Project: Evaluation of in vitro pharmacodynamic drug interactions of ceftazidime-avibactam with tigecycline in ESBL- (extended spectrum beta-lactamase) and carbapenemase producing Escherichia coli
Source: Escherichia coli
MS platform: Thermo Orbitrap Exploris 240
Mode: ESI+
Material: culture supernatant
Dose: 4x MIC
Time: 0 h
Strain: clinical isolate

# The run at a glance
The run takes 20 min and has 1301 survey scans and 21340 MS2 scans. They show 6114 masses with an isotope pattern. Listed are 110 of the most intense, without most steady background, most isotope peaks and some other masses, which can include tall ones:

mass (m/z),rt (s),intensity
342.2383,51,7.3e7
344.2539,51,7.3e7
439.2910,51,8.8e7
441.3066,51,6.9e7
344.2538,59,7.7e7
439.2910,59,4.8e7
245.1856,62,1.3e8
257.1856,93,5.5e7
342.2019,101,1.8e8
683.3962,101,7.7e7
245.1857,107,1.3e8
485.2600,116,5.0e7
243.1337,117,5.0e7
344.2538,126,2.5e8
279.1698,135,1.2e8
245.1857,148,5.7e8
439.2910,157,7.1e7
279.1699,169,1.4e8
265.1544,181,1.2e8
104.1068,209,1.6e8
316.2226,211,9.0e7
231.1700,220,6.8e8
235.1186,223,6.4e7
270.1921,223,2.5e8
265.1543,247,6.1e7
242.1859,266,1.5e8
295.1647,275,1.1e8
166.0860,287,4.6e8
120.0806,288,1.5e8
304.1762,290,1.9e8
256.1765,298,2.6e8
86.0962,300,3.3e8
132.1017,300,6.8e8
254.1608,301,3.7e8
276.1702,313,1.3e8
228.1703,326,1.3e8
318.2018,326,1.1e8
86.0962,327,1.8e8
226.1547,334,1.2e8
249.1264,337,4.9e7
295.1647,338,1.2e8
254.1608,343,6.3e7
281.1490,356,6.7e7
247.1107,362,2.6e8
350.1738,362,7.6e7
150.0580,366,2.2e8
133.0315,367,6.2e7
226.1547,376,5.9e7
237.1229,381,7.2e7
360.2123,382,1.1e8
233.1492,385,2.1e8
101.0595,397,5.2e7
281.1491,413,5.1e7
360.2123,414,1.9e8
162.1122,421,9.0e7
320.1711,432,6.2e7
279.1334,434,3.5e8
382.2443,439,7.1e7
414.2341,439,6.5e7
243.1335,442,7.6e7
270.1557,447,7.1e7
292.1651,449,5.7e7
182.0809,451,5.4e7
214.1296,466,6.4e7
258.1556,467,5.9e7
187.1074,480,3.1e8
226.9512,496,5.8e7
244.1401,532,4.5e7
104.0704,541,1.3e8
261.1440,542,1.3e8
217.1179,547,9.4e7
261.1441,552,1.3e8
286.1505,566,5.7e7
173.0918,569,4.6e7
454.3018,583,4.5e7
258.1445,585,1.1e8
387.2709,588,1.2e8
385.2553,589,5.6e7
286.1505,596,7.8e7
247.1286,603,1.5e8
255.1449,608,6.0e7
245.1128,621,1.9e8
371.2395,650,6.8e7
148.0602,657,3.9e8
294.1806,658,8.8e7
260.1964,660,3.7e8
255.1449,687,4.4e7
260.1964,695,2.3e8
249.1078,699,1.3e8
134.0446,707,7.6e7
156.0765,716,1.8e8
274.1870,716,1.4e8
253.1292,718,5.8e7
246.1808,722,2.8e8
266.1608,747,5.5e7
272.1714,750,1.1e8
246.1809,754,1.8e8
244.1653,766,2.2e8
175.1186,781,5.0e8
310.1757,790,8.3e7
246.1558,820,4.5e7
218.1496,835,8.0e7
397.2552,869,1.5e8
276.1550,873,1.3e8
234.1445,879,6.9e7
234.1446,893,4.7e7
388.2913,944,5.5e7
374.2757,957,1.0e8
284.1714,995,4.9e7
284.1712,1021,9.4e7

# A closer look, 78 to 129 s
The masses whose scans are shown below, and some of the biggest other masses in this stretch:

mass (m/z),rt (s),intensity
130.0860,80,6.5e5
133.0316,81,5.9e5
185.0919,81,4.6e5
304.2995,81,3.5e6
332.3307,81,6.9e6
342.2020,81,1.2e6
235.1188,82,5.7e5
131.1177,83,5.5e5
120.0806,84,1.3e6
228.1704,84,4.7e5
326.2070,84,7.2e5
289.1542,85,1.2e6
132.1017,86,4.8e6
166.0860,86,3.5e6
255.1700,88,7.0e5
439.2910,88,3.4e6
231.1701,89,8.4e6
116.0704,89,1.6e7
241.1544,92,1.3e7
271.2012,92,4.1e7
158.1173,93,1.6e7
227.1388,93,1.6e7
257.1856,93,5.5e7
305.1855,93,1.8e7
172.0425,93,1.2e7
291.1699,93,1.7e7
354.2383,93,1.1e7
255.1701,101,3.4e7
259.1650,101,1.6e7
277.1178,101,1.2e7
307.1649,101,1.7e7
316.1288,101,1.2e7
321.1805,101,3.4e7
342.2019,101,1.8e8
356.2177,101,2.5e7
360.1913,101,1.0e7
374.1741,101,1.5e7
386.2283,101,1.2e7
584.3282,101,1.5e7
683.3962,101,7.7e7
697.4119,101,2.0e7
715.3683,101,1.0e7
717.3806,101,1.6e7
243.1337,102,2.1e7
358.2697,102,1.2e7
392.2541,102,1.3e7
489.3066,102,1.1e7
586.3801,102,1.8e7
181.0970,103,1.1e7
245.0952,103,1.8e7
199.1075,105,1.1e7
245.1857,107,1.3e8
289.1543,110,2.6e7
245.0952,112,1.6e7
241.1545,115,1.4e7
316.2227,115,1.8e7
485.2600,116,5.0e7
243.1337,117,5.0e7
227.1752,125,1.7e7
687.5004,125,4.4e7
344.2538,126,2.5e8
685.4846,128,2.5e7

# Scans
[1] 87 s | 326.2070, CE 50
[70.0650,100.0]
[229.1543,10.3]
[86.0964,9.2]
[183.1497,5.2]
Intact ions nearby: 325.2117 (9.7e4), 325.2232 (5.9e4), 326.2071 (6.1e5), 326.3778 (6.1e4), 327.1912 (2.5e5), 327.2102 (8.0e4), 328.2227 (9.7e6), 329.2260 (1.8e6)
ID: Ion C16H28N3O4+, likely [M+H]+ of C16H27N3O4; structure open.
Peaks:
70.0650: C4H8N+
86.0964: C5H12N+
183.1497: C10H19N2O+
229.1543: C11H21N2O3+ (C5H7NO lost)
Structure candidates for C16H27N3O4 [M+H]+, most likely first:
Pro-Ile-Pro, CCC(C)C(NC(=O)C1CCCN1)C(=O)N1CCCC1C(=O)O (0.16)
Ile-Pro-Pro, CCC(C)C(N)C(=O)N1CCCC1C(=O)N1CCCC1C(=O)O (0.08)
Pro-Leu-Pro, CC(C)CC(NC(=O)C1CCCN1)C(=O)N1CCCC1C(=O)O (0.07)
not listed (0.69)

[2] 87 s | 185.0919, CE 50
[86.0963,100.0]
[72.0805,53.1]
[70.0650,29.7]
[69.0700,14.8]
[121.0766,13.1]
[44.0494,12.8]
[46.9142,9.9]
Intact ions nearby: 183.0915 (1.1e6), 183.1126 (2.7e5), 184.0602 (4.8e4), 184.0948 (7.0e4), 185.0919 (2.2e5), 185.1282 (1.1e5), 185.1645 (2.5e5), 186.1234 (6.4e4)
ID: Ion formula C8H13N2O3+; adduct and structure open.
Peaks:
44.0494: C2H6N+
69.0700: C5H9+
70.0650: C4H8N+
72.0805: C4H10N+
86.0963: C5H12N+ (C3HNO3 lost)
121.0766: C7H9N2+ (CH2O2 + H2O lost)
Structure candidates for C8H12N2O3 [M+H]+, most likely first:
3-[3-(hydroxymethyl)pyrazin-2-yl]propane-1,2-diol, OCc1nccnc1CC(O)CO (0.08)
4-pyrazin-2-ylbutane-1,2,3-triol, OCC(O)C(O)Cc1cnccn1 (0.04)
not listed (0.88)

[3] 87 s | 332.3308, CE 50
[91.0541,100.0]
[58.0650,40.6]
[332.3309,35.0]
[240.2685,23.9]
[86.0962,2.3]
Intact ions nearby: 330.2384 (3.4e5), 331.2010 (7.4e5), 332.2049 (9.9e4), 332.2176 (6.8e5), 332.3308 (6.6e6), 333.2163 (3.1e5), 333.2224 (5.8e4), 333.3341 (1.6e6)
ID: Ion formula C23H42N+; adduct and structure open.
Peaks:
58.0650: C3H8N+
91.0541: C7H7+
240.2685: C16H34N+ (C7H8 lost)
332.3309: C23H42N+ precursor

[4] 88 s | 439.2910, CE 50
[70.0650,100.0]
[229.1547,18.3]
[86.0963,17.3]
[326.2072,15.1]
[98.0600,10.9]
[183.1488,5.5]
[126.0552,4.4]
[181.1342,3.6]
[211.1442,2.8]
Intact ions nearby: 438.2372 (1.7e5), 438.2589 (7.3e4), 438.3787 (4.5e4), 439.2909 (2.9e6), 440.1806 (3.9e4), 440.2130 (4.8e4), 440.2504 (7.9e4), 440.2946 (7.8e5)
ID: Ion C22H39N4O5+, likely [M+H]+ of C22H38N4O5; structure open.
Peaks:
70.0650: C4H8N+
86.0963: C5H12N+
98.0600: C5H8NO+
126.0552: C6H8NO2+
183.1488: C10H19N2O+
229.1547: C11H21N2O3+
326.2072: C16H28N3O4+
Structure candidates for C22H38N4O5 [M+H]+, most likely first:
CC(C)CC(N)C(=O)N1CCCC1C(=O)N1CCCC1C(=O)NC(CC(C)C)C(=O)O (0.04)
CCC(C)C(NC(=O)C1CCCN1C(=O)C1CCCN1C(=O)C(N)CC(C)C)C(=O)O (in silico) (0.04)
CCC(C)C(N)C(=O)N1CCCC1C(=O)N1CCCC1C(=O)NC(C(=O)O)C(C)CC (in silico) (0.03)
CCC(C)C(N)C(=O)N1CCCC1C(=O)N1CCCC1C(=O)NC(CC(C)C)C(=O)O (in silico) (0.03)
not listed (0.86)

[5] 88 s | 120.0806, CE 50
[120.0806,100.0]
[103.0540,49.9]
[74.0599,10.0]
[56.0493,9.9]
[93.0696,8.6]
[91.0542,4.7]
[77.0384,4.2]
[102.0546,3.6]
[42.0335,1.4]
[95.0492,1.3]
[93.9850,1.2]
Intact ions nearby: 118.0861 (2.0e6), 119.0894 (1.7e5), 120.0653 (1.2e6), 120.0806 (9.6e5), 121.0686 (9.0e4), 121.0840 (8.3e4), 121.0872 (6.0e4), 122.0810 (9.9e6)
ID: Ion formula C8H10N+; adduct and structure open.
Peaks:
56.0493: C3H6N+ (C5H4 lost)
77.0384: C6H5+ (C2H5N lost)
91.0542: C7H7+ (CH3N lost)
93.0696: C7H9+ (HCN lost)
103.0540: C8H7+ (NH3 lost)
120.0806: C8H10N+ precursor

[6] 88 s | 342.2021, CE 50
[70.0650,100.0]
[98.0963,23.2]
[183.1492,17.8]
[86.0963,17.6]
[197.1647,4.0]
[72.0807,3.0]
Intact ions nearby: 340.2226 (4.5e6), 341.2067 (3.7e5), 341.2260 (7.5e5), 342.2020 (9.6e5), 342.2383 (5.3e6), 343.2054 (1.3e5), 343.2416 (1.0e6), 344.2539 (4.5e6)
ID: Ion C16H28N3O5+, likely [M+H]+ of C16H27N3O5; structure open.
Peaks:
70.0650: C4H8N+
86.0963: C5H12N+
98.0963: C6H12N+
183.1492: C10H19N2O+

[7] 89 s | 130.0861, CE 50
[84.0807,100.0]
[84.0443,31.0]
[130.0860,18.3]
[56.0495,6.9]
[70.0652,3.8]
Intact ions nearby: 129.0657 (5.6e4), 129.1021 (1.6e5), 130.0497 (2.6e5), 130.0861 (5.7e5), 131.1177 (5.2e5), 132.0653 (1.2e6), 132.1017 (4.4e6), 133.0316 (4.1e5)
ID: Ion C6H12NO2+, likely [M+H]+ of C6H11NO2; structure open. Class: Carboxylic acids and derivatives.
Peaks:
56.0495: C3H6N+ (C3H6O2 lost)
84.0443: C4H6NO+ (C2H6O lost)
84.0807: C5H10N+ (CH2O2 lost)
130.0860: C6H12NO2+ precursor
Structure candidates for C6H11NO2 [M+H]+, most likely first:
Pipecolic acid, O=C(O)C1CCCCN1 (0.35)
not listed (0.65)

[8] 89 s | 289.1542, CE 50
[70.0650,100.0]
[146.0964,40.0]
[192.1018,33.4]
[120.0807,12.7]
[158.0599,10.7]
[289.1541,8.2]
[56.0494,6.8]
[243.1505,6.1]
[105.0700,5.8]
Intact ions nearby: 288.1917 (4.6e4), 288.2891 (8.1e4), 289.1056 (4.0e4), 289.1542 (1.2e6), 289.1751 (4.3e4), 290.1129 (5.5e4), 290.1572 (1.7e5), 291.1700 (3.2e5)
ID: Ion C16H21N2O3+, likely [M+H]+ of C16H20N2O3; structure open. Class: Carboxylic acids and derivatives.
Peaks:
56.0494: C3H6N+
70.0650: C4H8N+
105.0700: C8H9+
120.0807: C8H10N+
146.0964: C10H12N+
158.0599: C10H8NO+
192.1018: C11H14NO2+ (C5H7NO lost)
289.1541: C16H21N2O3+ precursor

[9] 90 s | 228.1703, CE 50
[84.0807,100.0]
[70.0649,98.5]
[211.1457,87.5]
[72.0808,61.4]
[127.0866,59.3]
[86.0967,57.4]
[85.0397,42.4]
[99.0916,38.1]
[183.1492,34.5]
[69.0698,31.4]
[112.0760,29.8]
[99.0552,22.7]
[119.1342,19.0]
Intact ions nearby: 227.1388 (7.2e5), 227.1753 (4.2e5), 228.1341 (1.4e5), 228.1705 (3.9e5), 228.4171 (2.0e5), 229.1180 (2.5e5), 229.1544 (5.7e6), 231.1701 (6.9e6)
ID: Ion formula C11H22N3O2+; adduct and structure open.
Peaks:
69.0698: C5H9+
70.0649: C4H8N+
72.0808: C4H10N+
84.0807: C5H10N+
85.0397: C3H5N2O+
86.0967: C5H12N+
99.0552: C4H7N2O+
99.0916: C5H11N2+
112.0760: C6H10NO+
127.0866: C6H11N2O+
183.1492: C10H19N2O+ (CH3NO lost)
Structure candidates for C11H21N3O2 [M+H]+, most likely first:
CC(C)CC1NC(=O)C(CCCN)NC1=O (in silico) (0.07)
3-(4-aminobutyl)-6-propan-2-ylpiperazine-2,5-dione, CC(C)C1NC(=O)C(CCCCN)NC1=O (in silico) (0.04)
not listed (0.89)

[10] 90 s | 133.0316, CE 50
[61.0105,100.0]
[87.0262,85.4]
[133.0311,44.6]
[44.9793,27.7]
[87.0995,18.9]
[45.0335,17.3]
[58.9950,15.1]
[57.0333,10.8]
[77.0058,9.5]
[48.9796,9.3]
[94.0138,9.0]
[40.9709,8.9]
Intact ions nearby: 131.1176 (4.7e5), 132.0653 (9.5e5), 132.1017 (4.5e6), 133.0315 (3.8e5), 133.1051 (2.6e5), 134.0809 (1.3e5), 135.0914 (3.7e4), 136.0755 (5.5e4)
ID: Ion formula C5H9O2S+; adduct and structure open.
Peaks:
44.9793: CHS+ (C4H8O2 lost)
45.0335: C2H5O+ (C3H4OS lost)
57.0333: C3H5O+ (C2H4OS lost)
58.9950: C2H3S+ (C3H6O2 lost)
61.0105: C2H5S+ (C3H4O2 lost)
77.0058: C2H5OS+ (C3H4O lost)
87.0262: C4H7S+ (CH2O2 lost)
133.0311: C5H9O2S+ precursor

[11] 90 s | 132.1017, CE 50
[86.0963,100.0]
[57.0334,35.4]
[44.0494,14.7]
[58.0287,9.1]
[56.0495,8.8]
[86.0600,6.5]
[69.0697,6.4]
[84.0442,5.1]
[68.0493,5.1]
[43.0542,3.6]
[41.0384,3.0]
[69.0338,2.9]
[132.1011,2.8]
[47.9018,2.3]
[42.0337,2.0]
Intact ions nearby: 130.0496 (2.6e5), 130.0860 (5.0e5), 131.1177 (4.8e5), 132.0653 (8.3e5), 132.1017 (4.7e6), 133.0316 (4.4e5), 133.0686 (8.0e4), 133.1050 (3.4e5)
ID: Ion formula C6H14NO2+; adduct and structure open.
Peaks:
44.0494: C2H6N+ (C4H8O2 lost)
56.0495: C3H6N+ (C3H8O2 lost)
57.0334: C3H5O+ (C3H9NO lost)
58.0287: C2H4NO+ (C4H10O lost)
68.0493: C4H6N+
69.0697: C5H9+ (CH5NO2 lost)
84.0442: C4H6NO+
86.0600: C4H8NO+ (C2H6O lost)
86.0963: C5H12N+ (CH2O2 lost)
132.1011: C6H14NO2+ precursor

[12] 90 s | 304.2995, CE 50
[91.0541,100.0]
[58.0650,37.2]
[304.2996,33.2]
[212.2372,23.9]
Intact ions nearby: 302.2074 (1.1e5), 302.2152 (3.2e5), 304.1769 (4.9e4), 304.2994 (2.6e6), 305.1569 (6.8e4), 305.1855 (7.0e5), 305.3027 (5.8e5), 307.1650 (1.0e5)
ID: Benzododecinium, CCCCCCCCCCCC[N+](C)(C)Cc1ccccc1 or a close isomer (C21H38N, [M]+).
Peaks:
58.0650: C3H8N+
91.0541: C7H7+
212.2372: C14H30N+ (C7H8 lost)
304.2996: C21H38N+ precursor

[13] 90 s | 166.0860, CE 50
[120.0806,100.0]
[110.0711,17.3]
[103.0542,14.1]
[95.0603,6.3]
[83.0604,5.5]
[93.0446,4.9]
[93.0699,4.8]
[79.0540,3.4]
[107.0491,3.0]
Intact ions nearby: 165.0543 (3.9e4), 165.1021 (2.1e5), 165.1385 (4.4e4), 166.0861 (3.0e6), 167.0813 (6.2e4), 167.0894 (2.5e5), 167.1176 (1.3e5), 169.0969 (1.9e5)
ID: Ion formula C9H12NO2+; adduct and structure open. Possibly formed in the source.
Peaks:
93.0699: C7H9+ (C2H3NO2 lost)
103.0542: C8H7+ (CH5NO2 lost)
120.0806: C8H10N+ (CH2O2 lost)

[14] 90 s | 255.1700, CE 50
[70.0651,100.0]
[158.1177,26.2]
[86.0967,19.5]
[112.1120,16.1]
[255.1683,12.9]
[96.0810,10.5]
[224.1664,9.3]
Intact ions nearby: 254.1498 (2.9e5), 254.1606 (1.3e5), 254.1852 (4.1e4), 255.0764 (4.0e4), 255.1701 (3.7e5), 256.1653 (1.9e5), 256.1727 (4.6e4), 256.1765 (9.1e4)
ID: Ion C13H23N2O3+, likely [M+H]+ of C13H22N2O3; structure open. Class: Carboxylic acids and derivatives.
Peaks:
70.0651: C4H8N+
86.0967: C5H12N+
96.0810: C6H10N+
112.1120: C7H14N+
158.1177: C8H16NO2+ (C5H7NO lost)
255.1683: C13H23N2O3+ precursor

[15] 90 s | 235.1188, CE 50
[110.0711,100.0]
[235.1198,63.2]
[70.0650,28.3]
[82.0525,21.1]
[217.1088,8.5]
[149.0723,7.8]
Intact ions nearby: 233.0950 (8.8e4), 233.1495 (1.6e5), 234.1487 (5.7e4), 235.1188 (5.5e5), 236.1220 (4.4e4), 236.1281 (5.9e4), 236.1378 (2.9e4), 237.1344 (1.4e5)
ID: Cyclo(his-pro), C11H14N4O2, [M+H]+, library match (level 2). SMILES c1(CC2NC(=O)C3CCCN3C2=O)cnc[nH]1.
Peaks:
70.0650: C4H8N+ pyrrolinium (proline/pyrrolidine immonium)
110.0711: C5H8N3+ histidine immonium
217.1088: C11H13N4O+ (H2O lost)
235.1198: C11H15N4O2+ precursor

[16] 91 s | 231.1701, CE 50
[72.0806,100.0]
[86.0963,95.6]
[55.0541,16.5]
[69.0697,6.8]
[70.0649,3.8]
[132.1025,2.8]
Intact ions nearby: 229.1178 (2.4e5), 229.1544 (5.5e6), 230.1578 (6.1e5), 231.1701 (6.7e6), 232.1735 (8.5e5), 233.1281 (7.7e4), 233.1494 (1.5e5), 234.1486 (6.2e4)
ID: ValylIsoleucine, C11H22N2O3, [M+H]+, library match (level 2). SMILES CCC(C)C(NC(=O)C(N)C(C)C)C(=O)O Could also be Leucylvaline (CC(C)CC(N)C(=O)NC(C(=O)O)C(C)C).
Peaks:
55.0541: C4H7+
70.0649: C4H8N+
72.0806: C4H10N+
86.0963: C5H12N+
132.1025: C6H14NO2+ (C5H9NO lost)

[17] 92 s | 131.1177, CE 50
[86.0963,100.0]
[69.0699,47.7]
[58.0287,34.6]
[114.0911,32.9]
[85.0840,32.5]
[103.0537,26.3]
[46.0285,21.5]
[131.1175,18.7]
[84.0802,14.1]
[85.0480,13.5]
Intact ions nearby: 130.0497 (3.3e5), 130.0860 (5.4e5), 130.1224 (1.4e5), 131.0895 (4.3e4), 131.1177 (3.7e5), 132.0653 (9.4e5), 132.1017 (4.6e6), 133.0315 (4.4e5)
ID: Ion C6H15N2O+, likely [M+H]+ of C6H14N2O; structure open.
Peaks:
46.0285: CH4NO+ (C5H11N lost)
58.0287: C2H4NO+ (C4H11N lost)
69.0699: C5H9+ (CH6N2O lost)
84.0802: C5H10N+ (CH5NO lost)
86.0963: C5H12N+ (CH3NO lost)
114.0911: C6H12NO+ (NH3 lost)
131.1175: C6H15N2O+ precursor
Structure candidates for C6H14N2O [M+H]+, most likely first:
N-(5-aminopentyl)formamide, NCCCCCNC=O (0.45)
not listed (0.55)

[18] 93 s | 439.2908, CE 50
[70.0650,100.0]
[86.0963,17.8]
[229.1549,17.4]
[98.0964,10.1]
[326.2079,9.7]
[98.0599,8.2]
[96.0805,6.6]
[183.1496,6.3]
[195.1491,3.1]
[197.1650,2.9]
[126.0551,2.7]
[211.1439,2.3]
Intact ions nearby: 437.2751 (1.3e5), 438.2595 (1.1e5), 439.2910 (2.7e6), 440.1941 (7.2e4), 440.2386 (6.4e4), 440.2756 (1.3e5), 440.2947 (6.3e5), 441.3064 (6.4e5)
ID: Ion C22H39N4O5+, likely [M+H]+ of C22H38N4O5; structure open.
Peaks:
70.0650: C4H8N+
86.0963: C5H12N+
96.0805: C6H10N+
98.0599: C5H8NO+
98.0964: C6H12N+
183.1496: C10H19N2O+
229.1549: C11H21N2O3+
326.2079: C16H28N3O4+
Structure candidates for C22H38N4O5 [M+H]+, most likely first:
CC(C)CC(N)C(=O)N1CCCC1C(=O)N1CCCC1C(=O)NC(CC(C)C)C(=O)O (0.04)
CCC(C)C(NC(=O)C1CCCN1C(=O)C1CCCN1C(=O)C(N)CC(C)C)C(=O)O (in silico) (0.04)
CCC(C)C(N)C(=O)N1CCCC1C(=O)N1CCCC1C(=O)NC(C(=O)O)C(C)CC (in silico) (0.03)
CCC(C)C(N)C(=O)N1CCCC1C(=O)N1CCCC1C(=O)NC(CC(C)C)C(=O)O (in silico) (0.03)
not listed (0.86)

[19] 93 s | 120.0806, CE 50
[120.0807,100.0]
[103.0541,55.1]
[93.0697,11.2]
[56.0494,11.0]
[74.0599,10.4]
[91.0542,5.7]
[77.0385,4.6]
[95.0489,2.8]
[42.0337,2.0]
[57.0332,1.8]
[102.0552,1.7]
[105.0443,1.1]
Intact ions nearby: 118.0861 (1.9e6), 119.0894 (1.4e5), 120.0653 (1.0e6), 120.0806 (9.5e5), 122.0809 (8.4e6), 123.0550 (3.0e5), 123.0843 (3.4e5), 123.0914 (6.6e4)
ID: Ion formula C8H10N+; adduct and structure open. Possibly formed in the source.
Peaks:
56.0494: C3H6N+ (C5H4 lost)
77.0385: C6H5+ (C2H5N lost)
91.0542: C7H7+ (CH3N lost)
93.0697: C7H9+ (HCN lost)
103.0541: C8H7+ (NH3 lost)
120.0807: C8H10N+ precursor

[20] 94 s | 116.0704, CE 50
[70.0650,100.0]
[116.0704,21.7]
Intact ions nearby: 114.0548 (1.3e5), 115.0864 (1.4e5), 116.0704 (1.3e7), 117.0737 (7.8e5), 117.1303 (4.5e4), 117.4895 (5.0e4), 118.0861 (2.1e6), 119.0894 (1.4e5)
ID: Ion C5H10NO2+, likely [M+H]+ of C5H9NO2; structure open. A better scan would help confirm this.
Peaks:
70.0650: C4H8N+ (CH2O2 lost)
116.0704: C5H10NO2+ precursor
Structure candidates for C5H9NO2 [M+H]+, most likely first:
Proline, O=C(O)C1CCCN1 (0.33)
not listed (0.67)

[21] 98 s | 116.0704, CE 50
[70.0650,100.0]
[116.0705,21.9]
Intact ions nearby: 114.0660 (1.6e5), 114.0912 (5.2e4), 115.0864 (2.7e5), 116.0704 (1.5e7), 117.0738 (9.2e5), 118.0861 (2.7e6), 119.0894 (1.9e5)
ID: Ion C5H10NO2+, likely [M+H]+ of C5H9NO2; structure open. A better scan would help confirm this.
Peaks:
70.0650: C4H8N+ (CH2O2 lost)
116.0705: C5H10NO2+ precursor
Structure candidates for C5H9NO2 [M+H]+, most likely first:
Proline, O=C(O)C1CCCN1 (0.33)
not listed (0.67)

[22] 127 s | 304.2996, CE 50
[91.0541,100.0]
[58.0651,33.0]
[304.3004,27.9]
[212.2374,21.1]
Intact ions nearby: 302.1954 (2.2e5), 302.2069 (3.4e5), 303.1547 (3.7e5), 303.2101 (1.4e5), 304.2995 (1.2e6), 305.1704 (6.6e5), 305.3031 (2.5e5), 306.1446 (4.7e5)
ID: Benzododecinium, CCCCCCCCCCCC[N+](C)(C)Cc1ccccc1 or a close isomer (C21H38N, [M]+).
Peaks:
58.0651: C3H8N+
91.0541: C7H7+
212.2374: C14H30N+ (C7H8 lost)
304.3004: C21H38N+ precursor

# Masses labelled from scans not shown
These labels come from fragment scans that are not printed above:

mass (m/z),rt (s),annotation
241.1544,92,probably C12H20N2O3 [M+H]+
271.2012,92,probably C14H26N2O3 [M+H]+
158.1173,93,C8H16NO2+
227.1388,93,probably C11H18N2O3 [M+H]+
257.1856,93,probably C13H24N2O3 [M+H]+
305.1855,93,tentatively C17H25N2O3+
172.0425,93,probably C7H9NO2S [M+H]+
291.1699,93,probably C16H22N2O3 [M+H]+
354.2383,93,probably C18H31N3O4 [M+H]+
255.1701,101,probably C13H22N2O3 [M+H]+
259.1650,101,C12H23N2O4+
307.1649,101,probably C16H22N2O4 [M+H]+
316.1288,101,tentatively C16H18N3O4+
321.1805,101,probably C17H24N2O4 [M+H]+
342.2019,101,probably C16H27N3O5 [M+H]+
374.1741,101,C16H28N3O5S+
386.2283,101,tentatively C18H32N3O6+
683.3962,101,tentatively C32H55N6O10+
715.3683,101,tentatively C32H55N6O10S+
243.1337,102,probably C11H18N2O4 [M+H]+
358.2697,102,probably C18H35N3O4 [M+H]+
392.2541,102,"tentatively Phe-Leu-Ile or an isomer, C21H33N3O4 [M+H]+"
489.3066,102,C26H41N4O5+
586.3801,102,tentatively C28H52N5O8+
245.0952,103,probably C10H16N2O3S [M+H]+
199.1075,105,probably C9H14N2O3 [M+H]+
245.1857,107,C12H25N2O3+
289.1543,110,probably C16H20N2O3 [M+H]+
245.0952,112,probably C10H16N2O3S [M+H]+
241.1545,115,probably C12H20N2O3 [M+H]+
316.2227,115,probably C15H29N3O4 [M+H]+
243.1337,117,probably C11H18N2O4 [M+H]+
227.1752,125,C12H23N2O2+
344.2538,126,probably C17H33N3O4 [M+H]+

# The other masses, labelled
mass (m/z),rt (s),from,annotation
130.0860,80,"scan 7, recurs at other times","probably C6H11NO2 [M+H]+ (perhaps background, or a peak's tail)"
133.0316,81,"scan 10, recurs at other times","C5H9O2S+ (perhaps background, or a peak's tail)"
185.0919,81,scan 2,C8H13N2O3+
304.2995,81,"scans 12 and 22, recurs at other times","Benzododecinium or an isomer, C21H38N [M]+, usually a lab contaminant (perhaps background, or a peak's tail)"
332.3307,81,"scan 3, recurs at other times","C23H42N+ (perhaps background, or a peak's tail)"
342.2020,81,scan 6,probably C16H27N3O5 [M+H]+
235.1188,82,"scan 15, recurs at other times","putatively Cyclo(his-pro), C11H14N4O2 [M+H]+ (perhaps background, or a peak's tail)"
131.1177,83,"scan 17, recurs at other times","probably C6H14N2O [M+H]+ (perhaps background, or a peak's tail)"
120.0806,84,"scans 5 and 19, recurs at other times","C8H10N+ (perhaps background, or a peak's tail)"
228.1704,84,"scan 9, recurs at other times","C11H22N3O2+ (perhaps background, or a peak's tail)"
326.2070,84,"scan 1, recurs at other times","probably C16H27N3O4 [M+H]+ (perhaps background, or a peak's tail)"
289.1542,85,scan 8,probably C16H20N2O3 [M+H]+
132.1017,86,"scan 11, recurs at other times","C6H14NO2+ (perhaps background, or a peak's tail)"
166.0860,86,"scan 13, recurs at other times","C9H12NO2+ (perhaps background, or a peak's tail)"
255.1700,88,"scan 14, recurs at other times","probably C13H22N2O3 [M+H]+ (perhaps background, or a peak's tail)"
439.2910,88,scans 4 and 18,probably C22H38N4O5 [M+H]+
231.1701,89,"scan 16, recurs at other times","putatively ValylIsoleucine or an isomer, C11H22N2O3 [M+H]+ (perhaps background, or a peak's tail)"
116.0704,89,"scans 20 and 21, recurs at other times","probably C5H9NO2 [M+H]+ (perhaps background, or a peak's tail)"
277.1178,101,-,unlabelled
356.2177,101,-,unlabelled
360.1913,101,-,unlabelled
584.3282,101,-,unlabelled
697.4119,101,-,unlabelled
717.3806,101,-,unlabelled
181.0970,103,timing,probably [M+H-H2O]+ of the molecule that gives 199.1075 (C9H14N2O3)
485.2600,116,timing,probably [2M+H]+ of the molecule that gives 243.1337 (C11H18N2O4)
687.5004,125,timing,probably [2M+H]+ of the molecule that gives 344.2538 (C17H33N3O4)
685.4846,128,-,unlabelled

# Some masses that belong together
- At 105 s, 2 masses probably come from one molecule, C9H14N2O3: 199.1075 [M+H]+ and 181.0970 [M+H-H2O]+.
- At 117 s, 2 masses probably come from one molecule, C11H18N2O4: 243.1337 [M+H]+ and 485.2600 [2M+H]+.
- At 126 s, 2 masses probably come from one molecule, C17H33N3O4: 344.2538 [M+H]+ and 687.5004 [2M+H]+.